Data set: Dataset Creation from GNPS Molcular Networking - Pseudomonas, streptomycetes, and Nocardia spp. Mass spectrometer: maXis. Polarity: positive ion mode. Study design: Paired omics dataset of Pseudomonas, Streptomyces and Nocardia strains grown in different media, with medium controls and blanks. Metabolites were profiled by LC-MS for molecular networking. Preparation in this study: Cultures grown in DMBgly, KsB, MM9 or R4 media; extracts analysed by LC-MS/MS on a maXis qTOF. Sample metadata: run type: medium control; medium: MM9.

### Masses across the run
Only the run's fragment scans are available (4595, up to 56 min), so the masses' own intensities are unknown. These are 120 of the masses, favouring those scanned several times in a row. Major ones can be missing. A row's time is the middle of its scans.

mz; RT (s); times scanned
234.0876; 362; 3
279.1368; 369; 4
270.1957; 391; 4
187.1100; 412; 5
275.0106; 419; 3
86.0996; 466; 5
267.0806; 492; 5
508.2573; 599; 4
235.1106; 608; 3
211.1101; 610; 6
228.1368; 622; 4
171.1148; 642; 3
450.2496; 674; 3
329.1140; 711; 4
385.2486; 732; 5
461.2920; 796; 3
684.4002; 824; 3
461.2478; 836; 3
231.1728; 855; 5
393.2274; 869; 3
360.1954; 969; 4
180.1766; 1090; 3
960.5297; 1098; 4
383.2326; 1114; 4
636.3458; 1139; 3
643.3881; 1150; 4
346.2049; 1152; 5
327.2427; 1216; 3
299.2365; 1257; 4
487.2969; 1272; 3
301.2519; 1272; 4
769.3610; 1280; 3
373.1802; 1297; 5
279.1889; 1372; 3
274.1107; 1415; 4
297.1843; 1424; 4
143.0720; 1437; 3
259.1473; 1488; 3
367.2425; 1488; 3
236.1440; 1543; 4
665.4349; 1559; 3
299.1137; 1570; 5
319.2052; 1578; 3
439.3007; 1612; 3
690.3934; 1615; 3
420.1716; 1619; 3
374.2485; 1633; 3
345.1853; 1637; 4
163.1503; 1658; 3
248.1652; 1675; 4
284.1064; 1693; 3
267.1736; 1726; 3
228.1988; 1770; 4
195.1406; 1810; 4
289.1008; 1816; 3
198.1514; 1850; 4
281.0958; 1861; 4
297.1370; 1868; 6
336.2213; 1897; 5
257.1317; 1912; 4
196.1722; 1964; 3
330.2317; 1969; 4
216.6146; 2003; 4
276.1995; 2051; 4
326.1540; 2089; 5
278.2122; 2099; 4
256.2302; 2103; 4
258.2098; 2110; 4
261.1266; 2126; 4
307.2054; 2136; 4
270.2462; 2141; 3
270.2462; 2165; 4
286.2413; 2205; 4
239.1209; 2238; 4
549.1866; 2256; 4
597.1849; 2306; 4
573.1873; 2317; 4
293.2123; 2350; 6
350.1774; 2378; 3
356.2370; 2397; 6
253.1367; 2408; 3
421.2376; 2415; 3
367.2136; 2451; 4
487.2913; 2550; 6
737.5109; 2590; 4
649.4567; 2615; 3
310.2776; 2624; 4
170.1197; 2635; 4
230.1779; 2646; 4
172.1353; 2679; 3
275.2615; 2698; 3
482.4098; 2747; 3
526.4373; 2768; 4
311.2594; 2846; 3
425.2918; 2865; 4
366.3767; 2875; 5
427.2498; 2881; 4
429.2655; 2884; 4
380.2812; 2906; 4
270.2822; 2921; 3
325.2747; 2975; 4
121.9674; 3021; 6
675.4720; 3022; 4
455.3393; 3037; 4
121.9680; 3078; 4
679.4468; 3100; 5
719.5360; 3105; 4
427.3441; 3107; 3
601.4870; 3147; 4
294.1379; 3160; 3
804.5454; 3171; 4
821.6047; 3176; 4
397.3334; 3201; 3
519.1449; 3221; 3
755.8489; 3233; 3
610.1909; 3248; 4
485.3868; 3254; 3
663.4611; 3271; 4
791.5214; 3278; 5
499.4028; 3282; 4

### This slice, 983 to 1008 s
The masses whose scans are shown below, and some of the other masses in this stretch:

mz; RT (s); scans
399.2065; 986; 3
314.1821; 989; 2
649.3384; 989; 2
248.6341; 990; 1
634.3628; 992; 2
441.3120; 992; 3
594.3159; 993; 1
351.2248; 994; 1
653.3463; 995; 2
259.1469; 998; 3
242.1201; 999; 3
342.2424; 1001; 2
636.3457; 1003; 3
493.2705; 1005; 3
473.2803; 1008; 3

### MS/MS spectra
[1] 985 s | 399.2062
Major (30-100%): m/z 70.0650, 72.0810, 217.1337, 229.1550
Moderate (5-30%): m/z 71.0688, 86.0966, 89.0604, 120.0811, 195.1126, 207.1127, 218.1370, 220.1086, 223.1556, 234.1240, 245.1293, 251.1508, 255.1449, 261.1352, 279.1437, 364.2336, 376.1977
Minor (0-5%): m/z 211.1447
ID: Likely formula C21H26N4O4 ([M+H]+, ion C21H27N4O4+). Estimated probability 0.97.
Assigned peaks: 261.1352 = C13H17N4O2+ loss of C8H10O2 | 255.1449 = C11H19N4O3+ loss of C10H8O | 251.1508 = C12H19N4O2+ loss of C9H8O2 | 245.1293 = C14H17N2O2+ loss of C7H10N2O2 | 234.1240 = C12H16N3O2+ loss of C9H11NO2 | 229.1550 = C11H21N2O3+ loss of C10H6N2O | 223.1556 = C11H19N4O+ loss of C10H8O3 | 220.1086 = C11H14N3O2+ loss of C10H13NO2 | 217.1337 = C13H17N2O+ loss of C8H10N2O3 | 211.1447 = C11H19N2O2+ loss of C10H8N2O2 | 207.1127 = C11H15N2O2+ loss of C10H12N2O2 | 195.1126 = C10H15N2O2+ | 120.0811 = C8H10N+ | 86.0966 = C5H12N+ | 72.0810 = C4H10N+ | 70.0650 = C4H8N+

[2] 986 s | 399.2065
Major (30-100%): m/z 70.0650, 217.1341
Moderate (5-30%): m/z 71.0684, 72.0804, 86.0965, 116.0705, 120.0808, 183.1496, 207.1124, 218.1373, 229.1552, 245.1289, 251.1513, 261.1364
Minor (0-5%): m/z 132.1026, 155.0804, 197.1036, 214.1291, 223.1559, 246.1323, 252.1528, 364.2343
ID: Likely formula C21H26N4O4 ([M+H]+, ion C21H27N4O4+). Estimated probability 0.97.
Assigned peaks: 251.1513 = C12H19N4O2+ loss of C9H8O2 | 245.1289 = C14H17N2O2+ loss of C7H10N2O2 | 229.1552 = C11H21N2O3+ loss of C10H6N2O | 223.1559 = C11H19N4O+ loss of C10H8O3 | 217.1341 = C13H17N2O+ loss of C8H10N2O3 | 207.1124 = C11H15N2O2+ loss of C10H12N2O2 | 197.1036 = C8H13N4O2+ | 183.1496 = C10H19N2O+ | 132.1026 = C6H14NO2+ | 120.0808 = C8H10N+ | 116.0705 = C5H10NO2+ | 86.0965 = C5H12N+ | 72.0804 = C4H10N+ | 70.0650 = C4H8N+

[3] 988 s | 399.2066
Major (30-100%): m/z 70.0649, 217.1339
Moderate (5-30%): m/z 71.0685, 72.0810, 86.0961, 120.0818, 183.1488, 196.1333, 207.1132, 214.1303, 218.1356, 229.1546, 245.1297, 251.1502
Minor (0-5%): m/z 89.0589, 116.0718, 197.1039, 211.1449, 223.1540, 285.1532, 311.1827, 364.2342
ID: Likely formula C21H26N4O4 ([M+H]+, ion C21H27N4O4+). Estimated probability 0.97.
Assigned peaks: 251.1502 = C12H19N4O2+ loss of C9H8O2 | 245.1297 = C14H17N2O2+ loss of C7H10N2O2 | 229.1546 = C11H21N2O3+ loss of C10H6N2O | 217.1339 = C13H17N2O+ loss of C8H10N2O3 | 207.1132 = C11H15N2O2+ loss of C10H12N2O2 | 197.1039 = C8H13N4O2+ | 196.1333 = C11H18NO2+ | 183.1488 = C10H19N2O+ | 120.0818 = C8H10N+ | 86.0961 = C5H12N+ | 72.0810 = C4H10N+ | 70.0649 = C4H8N+

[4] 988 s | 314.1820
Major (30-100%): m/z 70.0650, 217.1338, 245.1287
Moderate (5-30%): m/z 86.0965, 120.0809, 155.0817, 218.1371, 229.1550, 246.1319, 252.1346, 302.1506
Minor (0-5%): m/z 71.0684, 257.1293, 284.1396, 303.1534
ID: By mass alone: 155.0817 C7H11N2O2+, 86.0965 C5H12N+, 70.0650 C4H8N+. Possible markers: 70.0650 (proline immonium).

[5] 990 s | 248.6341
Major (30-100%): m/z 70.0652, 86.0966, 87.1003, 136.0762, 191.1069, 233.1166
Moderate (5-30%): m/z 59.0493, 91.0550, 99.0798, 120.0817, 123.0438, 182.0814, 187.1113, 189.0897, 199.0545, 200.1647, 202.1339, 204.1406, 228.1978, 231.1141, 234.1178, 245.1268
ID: Unknown.

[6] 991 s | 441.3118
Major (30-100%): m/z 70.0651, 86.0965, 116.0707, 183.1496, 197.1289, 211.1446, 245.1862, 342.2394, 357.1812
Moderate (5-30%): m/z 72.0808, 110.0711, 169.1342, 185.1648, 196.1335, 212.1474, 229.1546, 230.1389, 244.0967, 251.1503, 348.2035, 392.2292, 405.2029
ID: Likely formula C22H40N4O5 ([M+H]+, ion C22H41N4O5+). Estimated probability 0.97.
Structure candidates for C22H40N4O5 [M+H]+, most likely first: CC(C)CC(NC(=O)C(CC(C)C)NC(=O)C1CCCN1C(=O)C(N)C(C)C)C(=O)O (in silico) (5%) | CCC(C)C(NC(=O)C(CC(C)C)NC(=O)C1CCCN1C(=O)C(N)C(C)C)C(=O)O (in silico) (5%) | CCC(C)C(NC(=O)C(NC(=O)C1CCCN1C(=O)C(N)C(C)C)C(C)CC)C(=O)O (in silico) (3%) | CCC(C)C(NC(=O)C1CCCN1C(=O)C(N)C(C)C)C(=O)NC(CC(C)C)C(=O)O (in silico) (3%) | other (84%)
Assigned peaks: 348.2035 = C19H28N2O4+• | 342.2394 = C17H32N3O4+ loss of C5H9NO | 251.1503 = C12H19N4O2+ loss of C10H22O3 | 245.1862 = C12H25N2O3+ loss of C10H16N2O2 | 230.1389 = C11H20NO4+ | 229.1546 = C11H21N2O3+ | 211.1446 = C11H19N2O2+ | 197.1289 = C10H17N2O2+ | 196.1335 = C11H18NO2+ | 185.1648 = C10H21N2O+ | 183.1496 = C10H19N2O+ | 169.1342 = C9H17N2O+ | 116.0707 = C5H10NO2+ | 110.0711 = C5H8N3+ | 86.0965 = C5H12N+ | 72.0808 = C4H10N+ | 70.0651 = C4H8N+

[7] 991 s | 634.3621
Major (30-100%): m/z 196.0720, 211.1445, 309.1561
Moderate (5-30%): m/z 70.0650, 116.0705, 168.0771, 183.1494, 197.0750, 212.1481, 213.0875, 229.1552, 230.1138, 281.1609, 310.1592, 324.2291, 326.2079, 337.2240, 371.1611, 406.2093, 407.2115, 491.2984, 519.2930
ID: Likely formula C30H47N7O8 ([M+H]+, ion C30H48N7O8+). Estimated probability 0.99. Likely class: Polypeptides.
Assigned peaks: 519.2930 = C25H39N6O6+ loss of C5H9NO2 | 491.2984 = C24H39N6O5+ loss of C6H9NO3 | 406.2093 = C19H28N5O5+ | 371.1611 = C20H23N2O5+ | 337.2240 = C17H29N4O3+ | 324.2291 = C17H30N3O3+ | 309.1561 = C14H21N4O4+ | 230.1138 = C9H16N3O4+ | 229.1552 = C11H21N2O3+ | 213.0875 = C9H13N2O4+ | 211.1445 = C11H19N2O2+ | 196.0720 = C8H10N3O3+ | 183.1494 = C10H19N2O+ | 168.0771 = C7H10N3O2+ | 116.0705 = C5H10NO2+ | 70.0650 = C4H8N+

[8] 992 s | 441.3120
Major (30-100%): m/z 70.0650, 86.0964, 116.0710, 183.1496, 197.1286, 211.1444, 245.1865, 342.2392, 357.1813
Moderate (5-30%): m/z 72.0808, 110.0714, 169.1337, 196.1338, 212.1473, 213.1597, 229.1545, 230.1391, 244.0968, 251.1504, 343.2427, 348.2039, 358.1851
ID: Likely formula C22H40N4O5 ([M+H]+, ion C22H41N4O5+). Estimated probability 0.99.
Assigned peaks: 348.2039 = C19H28N2O4+• | 342.2392 = C17H32N3O4+ loss of C5H9NO | 251.1504 = C12H19N4O2+ loss of C10H22O3 | 245.1865 = C12H25N2O3+ loss of C10H16N2O2 | 230.1391 = C11H20NO4+ | 229.1545 = C11H21N2O3+ | 213.1597 = C11H21N2O2+ | 211.1444 = C11H19N2O2+ | 197.1286 = C10H17N2O2+ | 196.1338 = C11H18NO2+ | 183.1496 = C10H19N2O+ | 169.1337 = C9H17N2O+ | 116.0710 = C5H10NO2+ | 110.0714 = C5H8N3+ | 86.0964 = C5H12N+ | 72.0808 = C4H10N+ | 70.0650 = C4H8N+

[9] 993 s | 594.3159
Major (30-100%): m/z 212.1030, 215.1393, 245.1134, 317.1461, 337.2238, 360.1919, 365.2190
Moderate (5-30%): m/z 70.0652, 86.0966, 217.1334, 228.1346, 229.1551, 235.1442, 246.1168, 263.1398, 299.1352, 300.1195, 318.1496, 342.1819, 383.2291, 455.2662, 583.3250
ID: By mass alone: 86.0966 C5H12N+, 70.0652 C4H8N+. Possible markers: 70.0652 (proline immonium).

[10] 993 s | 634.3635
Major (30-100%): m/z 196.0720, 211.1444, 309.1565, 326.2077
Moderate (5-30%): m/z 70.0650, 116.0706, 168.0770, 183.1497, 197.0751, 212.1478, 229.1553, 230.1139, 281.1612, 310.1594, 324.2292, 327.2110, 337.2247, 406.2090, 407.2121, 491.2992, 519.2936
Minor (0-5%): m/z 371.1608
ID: Likely formula C30H47N7O8 ([M+H]+, ion C30H48N7O8+). Estimated probability 0.99. Likely class: Polypeptides.
Assigned peaks: 519.2936 = C25H39N6O6+ loss of C5H9NO2 | 406.2090 = C19H28N5O5+ | 371.1608 = C20H23N2O5+ | 337.2247 = C17H29N4O3+ | 326.2077 = C16H28N3O4+ | 324.2292 = C17H30N3O3+ | 309.1565 = C14H21N4O4+ | 281.1612 = C13H21N4O3+ | 230.1139 = C9H16N3O4+ | 229.1553 = C11H21N2O3+ | 211.1444 = C11H19N2O2+ | 196.0720 = C8H10N3O3+ | 183.1497 = C10H19N2O+ | 168.0770 = C7H10N3O2+ | 116.0706 = C5H10NO2+ | 70.0650 = C4H8N+

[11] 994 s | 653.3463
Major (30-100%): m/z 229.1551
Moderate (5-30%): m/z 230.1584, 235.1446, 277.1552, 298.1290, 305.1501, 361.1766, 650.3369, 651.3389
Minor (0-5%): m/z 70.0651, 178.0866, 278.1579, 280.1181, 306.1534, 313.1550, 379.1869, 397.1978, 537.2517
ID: Likely formula C31H48N4O11 ([M+H]+, ion C31H49N4O11+). Estimated probability 0.92. Likely class: Carboxylic acids and derivatives.
Structure candidates for C31H48N4O11 [M+H]+, most likely first: CCC(C)C(NC(=O)C1CCCN1C(=O)C(NC(=O)C(Cc1ccc(O)cc1)NCC(=O)C(O)C(O)C(O)CO)C(C)C)C(=O)O (in silico) (5%) | CC(C)CC(NC(=O)C1CCCN1C(=O)C(NC(=O)C(Cc1ccc(O)cc1)NCC(=O)C(O)C(O)C(O)CO)C(C)C)C(=O)O (in silico) (5%) | other (90%)
Assigned peaks: 361.1766 = C19H25N2O5+ | 305.1501 = C16H21N2O4+ | 298.1290 = C14H20NO6+ | 280.1181 = C14H18NO5+ | 277.1552 = C15H21N2O3+ | 235.1446 = C13H19N2O2+ | 229.1551 = C11H21N2O3+ | 178.0866 = C10H12NO2+ | 70.0651 = C4H8N+

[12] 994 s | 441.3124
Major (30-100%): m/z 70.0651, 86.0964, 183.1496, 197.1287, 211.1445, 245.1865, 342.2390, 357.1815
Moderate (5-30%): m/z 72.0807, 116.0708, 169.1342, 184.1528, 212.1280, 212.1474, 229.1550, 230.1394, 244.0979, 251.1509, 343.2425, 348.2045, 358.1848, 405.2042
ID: Likely formula C22H40N4O5 ([M+H]+, ion C22H41N4O5+). Estimated probability 0.99.
Assigned peaks: 348.2045 = C19H28N2O4+• | 342.2390 = C17H32N3O4+ loss of C5H9NO | 251.1509 = C12H19N4O2+ loss of C10H22O3 | 245.1865 = C12H25N2O3+ loss of C10H16N2O2 | 230.1394 = C11H20NO4+ | 229.1550 = C11H21N2O3+ | 212.1280 = C11H18NO3+ | 211.1445 = C11H19N2O2+ | 197.1287 = C10H17N2O2+ | 183.1496 = C10H19N2O+ | 169.1342 = C9H17N2O+ | 116.0708 = C5H10NO2+ | 86.0964 = C5H12N+ | 72.0807 = C4H10N+ | 70.0651 = C4H8N+

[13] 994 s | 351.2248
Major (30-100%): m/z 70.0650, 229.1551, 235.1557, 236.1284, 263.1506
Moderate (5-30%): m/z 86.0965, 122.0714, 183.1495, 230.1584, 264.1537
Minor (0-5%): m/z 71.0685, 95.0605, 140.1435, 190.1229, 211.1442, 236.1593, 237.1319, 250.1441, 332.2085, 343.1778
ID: By mass alone: 122.0714 C6H8N3+, 86.0965 C5H12N+, 70.0650 C4H8N+. Possible markers: 70.0650 (proline immonium).

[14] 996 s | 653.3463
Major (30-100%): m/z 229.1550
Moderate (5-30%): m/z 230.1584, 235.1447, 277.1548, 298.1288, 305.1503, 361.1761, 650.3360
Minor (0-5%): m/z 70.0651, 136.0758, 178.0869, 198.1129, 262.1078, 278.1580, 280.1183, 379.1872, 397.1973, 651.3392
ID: Likely formula C31H48N4O11 ([M+H]+, ion C31H49N4O11+). Estimated probability 0.92. Likely class: Carboxylic acids and derivatives.
Structure candidates for C31H48N4O11 [M+H]+, most likely first: CCC(C)C(NC(=O)C1CCCN1C(=O)C(NC(=O)C(Cc1ccc(O)cc1)NCC(=O)C(O)C(O)C(O)CO)C(C)C)C(=O)O (in silico) (5%) | CC(C)CC(NC(=O)C1CCCN1C(=O)C(NC(=O)C(Cc1ccc(O)cc1)NCC(=O)C(O)C(O)C(O)CO)C(C)C)C(=O)O (in silico) (5%) | other (90%)
Assigned peaks: 361.1761 = C19H25N2O5+ | 305.1503 = C16H21N2O4+ | 298.1288 = C14H20NO6+ | 277.1548 = C15H21N2O3+ | 235.1447 = C13H19N2O2+ | 229.1550 = C11H21N2O3+ | 178.0869 = C10H12NO2+ | 70.0651 = C4H8N+

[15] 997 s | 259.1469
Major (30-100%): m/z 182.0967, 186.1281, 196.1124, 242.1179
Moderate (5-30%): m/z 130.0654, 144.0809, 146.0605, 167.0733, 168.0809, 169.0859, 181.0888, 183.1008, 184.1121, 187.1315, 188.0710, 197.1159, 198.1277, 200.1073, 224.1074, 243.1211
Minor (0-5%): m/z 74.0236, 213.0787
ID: Likely formula C15H18N2O2 ([M+H]+, ion C15H19N2O2+). Estimated probability 0.97.
Structure candidates for C15H18N2O2 [M+H]+, most likely first: CCCC1NC(C(=O)O)Cc2c1[nH]c1ccccc21 (22%) | CCC1(C)NC(C(=O)O)Cc2c1[nH]c1ccccc21 (9%) | CC(C)C1NC(C(=O)O)Cc2c1[nH]c1ccccc21 (5%) | other (64%)
Assigned peaks: 242.1179 = C15H16NO2+ loss of NH3 | 224.1074 = C15H14NO+ loss of H2O + NH3 | 200.1073 = C13H14NO+ loss of C2H5NO | 198.1277 = C14H16N+ loss of CH3NO2 | 196.1124 = C14H14N+ loss of CH5NO2 | 188.0710 = C11H10NO2+ loss of C4H9N | 186.1281 = C13H16N+ loss of C2H3NO2 | 184.1121 = C13H14N+ loss of C2H5NO2 | 182.0967 = C13H12N+ loss of C2H7NO2 | 168.0809 = C12H10N+ loss of C3H9NO2 | 146.0605 = C9H8NO+ loss of C6H11NO | 144.0809 = C10H10N+ loss of C5H9NO2 | 130.0654 = C9H8N+ loss of C6H11NO2 | 74.0236 = C2H4NO2+ loss of C13H15N

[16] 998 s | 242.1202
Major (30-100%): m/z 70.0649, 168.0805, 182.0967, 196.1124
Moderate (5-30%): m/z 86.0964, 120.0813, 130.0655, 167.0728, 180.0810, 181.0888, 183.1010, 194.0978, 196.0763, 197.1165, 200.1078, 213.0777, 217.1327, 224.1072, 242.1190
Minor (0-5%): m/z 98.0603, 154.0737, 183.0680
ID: Appears at about the same time as scan 15, and together they fit one molecule, C15H18N2O2, as [M+H]+ there and [M+H-NH3]+ here. The ion is then C15H16NO2+.
Assigned peaks: 242.1190 = C15H16NO2+ (precursor) | 224.1072 = C15H14NO+ loss of H2O | 200.1078 = C13H14NO+ loss of C2H2O | 196.1124 = C14H14N+ loss of CH2O2 | 196.0763 = C13H10NO+ loss of C2H6O | 182.0967 = C13H12N+ loss of C2H4O2 | 181.0888 = C13H11N+• | 180.0810 = C13H10N+ loss of C2H6O2 | 168.0805 = C12H10N+ loss of C3H6O2 | 167.0728 = C12H9N+• | 130.0655 = C9H8N+ loss of C6H8O2 | 120.0813 = C8H10N+ loss of C7H6O2 | 98.0603 = C5H8NO+ loss of C10H8O | 70.0649 = C4H8N+ loss of C11H8O2

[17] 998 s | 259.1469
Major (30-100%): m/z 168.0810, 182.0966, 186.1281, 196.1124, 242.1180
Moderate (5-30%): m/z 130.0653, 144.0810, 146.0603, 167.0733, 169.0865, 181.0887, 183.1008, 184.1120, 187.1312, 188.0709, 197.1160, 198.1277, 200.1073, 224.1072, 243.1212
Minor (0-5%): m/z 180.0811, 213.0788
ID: Likely formula C15H18N2O2 ([M+H]+, ion C15H19N2O2+). Estimated probability 0.97.
Structure candidates for C15H18N2O2 [M+H]+, most likely first: CCCC1NC(C(=O)O)Cc2c1[nH]c1ccccc21 (23%) | CCC1(C)NC(C(=O)O)Cc2c1[nH]c1ccccc21 (9%) | CC(C)C1NC(C(=O)O)Cc2c1[nH]c1ccccc21 (5%) | other (63%)
Assigned peaks: 242.1180 = C15H16NO2+ loss of NH3 | 224.1072 = C15H14NO+ loss of H2O + NH3 | 200.1073 = C13H14NO+ loss of C2H5NO | 198.1277 = C14H16N+ loss of CH3NO2 | 196.1124 = C14H14N+ loss of CH5NO2 | 188.0709 = C11H10NO2+ loss of C4H9N | 186.1281 = C13H16N+ loss of C2H3NO2 | 184.1120 = C13H14N+ loss of C2H5NO2 | 182.0966 = C13H12N+ loss of C2H7NO2 | 180.0811 = C13H10N+ | 168.0810 = C12H10N+ loss of C3H9NO2 | 146.0603 = C9H8NO+ loss of C6H11NO | 144.0810 = C10H10N+ loss of C5H9NO2 | 130.0653 = C9H8N+ loss of C6H11NO2

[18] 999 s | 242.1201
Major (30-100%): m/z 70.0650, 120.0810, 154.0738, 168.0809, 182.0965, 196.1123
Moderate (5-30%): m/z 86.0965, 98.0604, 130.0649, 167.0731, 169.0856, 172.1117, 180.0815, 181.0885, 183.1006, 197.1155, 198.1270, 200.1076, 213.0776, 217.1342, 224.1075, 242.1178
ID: Elutes with scan 15, and the two masses fit one molecule, C15H18N2O2, as [M+H]+ there and [M+H-NH3]+ here. That would make the ion C15H16NO2+.
Assigned peaks: 242.1178 = C15H16NO2+ (precursor) | 224.1075 = C15H14NO+ loss of H2O | 200.1076 = C13H14NO+ loss of C2H2O | 198.1270 = C14H16N+ loss of CO2 | 196.1123 = C14H14N+ loss of CH2O2 | 182.0965 = C13H12N+ loss of C2H4O2 | 181.0885 = C13H11N+• | 180.0815 = C13H10N+ loss of C2H6O2 | 172.1117 = C12H14N+ loss of C3H2O2 | 168.0809 = C12H10N+ loss of C3H6O2 | 167.0731 = C12H9N+• | 130.0649 = C9H8N+ loss of C6H8O2 | 120.0810 = C8H10N+ loss of C7H6O2 | 98.0604 = C5H8NO+ loss of C10H8O | 70.0650 = C4H8N+ loss of C11H8O2

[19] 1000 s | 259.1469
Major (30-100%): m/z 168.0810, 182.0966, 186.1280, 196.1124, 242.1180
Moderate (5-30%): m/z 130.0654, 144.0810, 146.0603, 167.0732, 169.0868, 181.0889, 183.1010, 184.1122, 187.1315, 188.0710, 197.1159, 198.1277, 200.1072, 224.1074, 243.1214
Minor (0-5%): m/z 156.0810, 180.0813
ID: Likely formula C15H18N2O2 ([M+H]+, ion C15H19N2O2+). Estimated probability 0.97.
Structure candidates for C15H18N2O2 [M+H]+, most likely first: CCCC1NC(C(=O)O)Cc2c1[nH]c1ccccc21 (23%) | CCC1(C)NC(C(=O)O)Cc2c1[nH]c1ccccc21 (9%) | CC(C)C1NC(C(=O)O)Cc2c1[nH]c1ccccc21 (5%) | other (63%)
Assigned peaks: 242.1180 = C15H16NO2+ loss of NH3 | 224.1074 = C15H14NO+ loss of H2O + NH3 | 200.1072 = C13H14NO+ loss of C2H5NO | 198.1277 = C14H16N+ loss of CH3NO2 | 196.1124 = C14H14N+ loss of CH5NO2 | 188.0710 = C11H10NO2+ loss of C4H9N | 186.1280 = C13H16N+ loss of C2H3NO2 | 184.1122 = C13H14N+ loss of C2H5NO2 | 182.0966 = C13H12N+ loss of C2H7NO2 | 180.0813 = C13H10N+ | 168.0810 = C12H10N+ loss of C3H9NO2 | 156.0810 = C11H10N+ loss of C4H9NO2 | 146.0603 = C9H8NO+ loss of C6H11NO | 144.0810 = C10H10N+ loss of C5H9NO2 | 130.0654 = C9H8N+ loss of C6H11NO2

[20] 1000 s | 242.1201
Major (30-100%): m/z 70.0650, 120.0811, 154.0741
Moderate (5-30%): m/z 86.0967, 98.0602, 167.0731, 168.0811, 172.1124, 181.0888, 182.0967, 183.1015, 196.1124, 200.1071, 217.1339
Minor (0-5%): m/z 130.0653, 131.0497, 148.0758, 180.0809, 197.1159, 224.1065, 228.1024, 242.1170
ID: Elutes with scan 15, and together they fit one molecule, C15H18N2O2, as [M+H]+ there and [M+H-NH3]+ here. So this ion is probably C15H16NO2+.
Assigned peaks: 242.1170 = C15H16NO2+ (precursor) | 228.1024 = C14H14NO2+ loss of CH2 | 200.1071 = C13H14NO+ loss of C2H2O | 196.1124 = C14H14N+ loss of CH2O2 | 182.0967 = C13H12N+ loss of C2H4O2 | 180.0809 = C13H10N+ loss of C2H6O2 | 172.1124 = C12H14N+ loss of C3H2O2 | 168.0811 = C12H10N+ loss of C3H6O2 | 148.0758 = C9H10NO+ loss of C6H6O | 120.0811 = C8H10N+ loss of C7H6O2 | 98.0602 = C5H8NO+ loss of C10H8O | 70.0650 = C4H8N+ loss of C11H8O2

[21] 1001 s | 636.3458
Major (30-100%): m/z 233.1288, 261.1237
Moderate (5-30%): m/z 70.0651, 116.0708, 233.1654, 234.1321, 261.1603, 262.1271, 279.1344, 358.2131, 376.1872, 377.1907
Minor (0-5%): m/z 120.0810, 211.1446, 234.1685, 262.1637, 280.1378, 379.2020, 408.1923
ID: Likely formula C34H45N5O7 ([M+H]+, ion C34H46N5O7+). Estimated probability 1.00.
Structure candidates for C34H45N5O7 [M+H]+, most likely first: CCC(C)C(NC(=O)C(N)Cc1ccccc1)C(=O)N1CCCC1C(=O)NC(Cc1ccc(O)cc1)C(=O)N1CCCC1C(=O)O (in silico) (7%) | CC(C)CC(NC(=O)C(N)Cc1ccccc1)C(=O)N1CCCC1C(=O)NC(Cc1ccc(O)cc1)C(=O)N1CCCC1C(=O)O (in silico) (5%) | other (88%)
Assigned peaks: 376.1872 = C19H26N3O5+ | 358.2131 = C20H28N3O3+ | 279.1344 = C14H19N2O4+ | 261.1603 = C15H21N2O2+ | 261.1237 = C14H17N2O3+ | 233.1654 = C14H21N2O+ | 233.1288 = C13H17N2O2+ | 120.0810 = C8H10N+ | 116.0708 = C5H10NO2+ | 70.0651 = C4H8N+

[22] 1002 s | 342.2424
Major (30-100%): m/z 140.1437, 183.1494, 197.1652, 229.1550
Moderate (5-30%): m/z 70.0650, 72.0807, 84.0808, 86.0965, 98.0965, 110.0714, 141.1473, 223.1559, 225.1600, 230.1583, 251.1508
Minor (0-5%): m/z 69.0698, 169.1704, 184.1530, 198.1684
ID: Likely formula C17H31N3O4 ([M+H]+, ion C17H32N3O4+). Estimated probability 0.83. Likely class: Carboxylic acids and derivatives.
Assigned peaks: 229.1550 = C11H21N2O3+ loss of C6H11NO | 225.1600 = C12H21N2O2+ loss of C5H11NO2 | 197.1652 = C11H21N2O+ loss of C6H11NO3 | 183.1494 = C10H19N2O+ loss of C7H13NO3 | 140.1437 = C9H18N+ | 110.0714 = C5H8N3+ | 98.0965 = C6H12N+ | 86.0965 = C5H12N+ | 84.0808 = C5H10N+ | 72.0807 = C4H10N+ | 70.0650 = C4H8N+

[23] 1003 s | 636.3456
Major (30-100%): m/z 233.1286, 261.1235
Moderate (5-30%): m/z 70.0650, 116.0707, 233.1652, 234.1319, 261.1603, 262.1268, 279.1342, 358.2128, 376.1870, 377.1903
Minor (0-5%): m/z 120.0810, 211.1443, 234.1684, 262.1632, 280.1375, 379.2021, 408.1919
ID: Likely formula C34H45N5O7 ([M+H]+, ion C34H46N5O7+). Estimated probability 1.00.
Structure candidates for C34H45N5O7 [M+H]+, most likely first: CCC(C)C(NC(=O)C(N)Cc1ccccc1)C(=O)N1CCCC1C(=O)NC(Cc1ccc(O)cc1)C(=O)N1CCCC1C(=O)O (in silico) (7%) | CC(C)CC(NC(=O)C(N)Cc1ccccc1)C(=O)N1CCCC1C(=O)NC(Cc1ccc(O)cc1)C(=O)N1CCCC1C(=O)O (in silico) (5%) | other (88%)
Assigned peaks: 376.1870 = C19H26N3O5+ | 358.2128 = C20H28N3O3+ | 279.1342 = C14H19N2O4+ | 261.1603 = C15H21N2O2+ | 261.1235 = C14H17N2O3+ | 233.1652 = C14H21N2O+ | 233.1286 = C13H17N2O2+ | 120.0810 = C8H10N+ | 116.0707 = C5H10NO2+ | 70.0650 = C4H8N+

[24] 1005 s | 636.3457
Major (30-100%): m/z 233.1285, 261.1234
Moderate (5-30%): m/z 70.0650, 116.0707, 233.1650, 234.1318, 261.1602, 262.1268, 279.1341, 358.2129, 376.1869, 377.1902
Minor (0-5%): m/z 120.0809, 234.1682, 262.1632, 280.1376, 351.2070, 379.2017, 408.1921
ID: Likely formula C34H45N5O7 ([M+H]+, ion C34H46N5O7+). Estimated probability 1.00.
Structure candidates for C34H45N5O7 [M+H]+, most likely first: CCC(C)C(NC(=O)C(N)Cc1ccccc1)C(=O)N1CCCC1C(=O)NC(Cc1ccc(O)cc1)C(=O)N1CCCC1C(=O)O (in silico) (7%) | CC(C)CC(NC(=O)C(N)Cc1ccccc1)C(=O)N1CCCC1C(=O)NC(Cc1ccc(O)cc1)C(=O)N1CCCC1C(=O)O (in silico) (5%) | other (88%)
Assigned peaks: 376.1869 = C19H26N3O5+ | 358.2129 = C20H28N3O3+ | 279.1341 = C14H19N2O4+ | 261.1602 = C15H21N2O2+ | 261.1234 = C14H17N2O3+ | 233.1650 = C14H21N2O+ | 233.1285 = C13H17N2O2+ | 120.0809 = C8H10N+ | 116.0707 = C5H10NO2+ | 70.0650 = C4H8N+

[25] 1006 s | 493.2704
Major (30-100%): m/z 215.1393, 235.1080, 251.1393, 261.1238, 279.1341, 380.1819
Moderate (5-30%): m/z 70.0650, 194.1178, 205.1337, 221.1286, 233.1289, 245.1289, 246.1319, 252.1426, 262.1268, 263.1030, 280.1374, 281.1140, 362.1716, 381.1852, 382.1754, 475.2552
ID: Likely formula C24H36N4O7 ([M+H]+, ion C24H37N4O7+). Estimated probability 0.87.
Assigned peaks: 475.2552 = C24H35N4O6+ loss of H2O | 382.1754 = C21H24N3O4+ | 380.1819 = C18H26N3O6+ loss of C6H11NO | 362.1716 = C18H24N3O5+ loss of C6H13NO2 | 281.1140 = C13H17N2O5+ | 279.1341 = C14H19N2O4+ | 263.1030 = C13H15N2O4+ | 261.1238 = C14H17N2O3+ | 251.1393 = C13H19N2O3+ | 245.1289 = C14H17N2O2+ | 235.1080 = C12H15N2O3+ | 233.1289 = C13H17N2O2+ | 221.1286 = C12H17N2O2+ | 215.1393 = C10H19N2O3+ | 205.1337 = C12H17N2O+ | 194.1178 = C11H16NO2+ | 70.0650 = C4H8N+

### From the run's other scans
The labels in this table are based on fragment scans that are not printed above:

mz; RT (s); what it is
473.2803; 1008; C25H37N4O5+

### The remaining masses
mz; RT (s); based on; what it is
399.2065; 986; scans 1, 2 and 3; probably C21H26N4O4 [M+H]+
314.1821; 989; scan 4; no label
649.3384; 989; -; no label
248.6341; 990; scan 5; no label
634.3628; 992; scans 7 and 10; probably C30H47N7O8 [M+H]+
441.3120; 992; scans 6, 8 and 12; probably C22H40N4O5 [M+H]+
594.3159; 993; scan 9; no label
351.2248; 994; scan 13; no label
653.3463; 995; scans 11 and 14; probably C31H48N4O11 [M+H]+
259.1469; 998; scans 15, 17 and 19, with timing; probably [M+NH4]+ of the molecule that gives 242.1201 (C15H15NO2)
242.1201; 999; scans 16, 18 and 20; probably C15H15NO2 [M+H]+
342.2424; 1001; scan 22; probably C17H31N3O4 [M+H]+
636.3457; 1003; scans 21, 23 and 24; probably C34H45N5O7 [M+H]+
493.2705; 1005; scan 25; probably C24H36N4O7 [M+H]+

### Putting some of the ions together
- At 999 s, 2 masses probably come from one molecule, C15H15NO2: 242.1201 [M+H]+ and 259.1469 [M+NH4]+.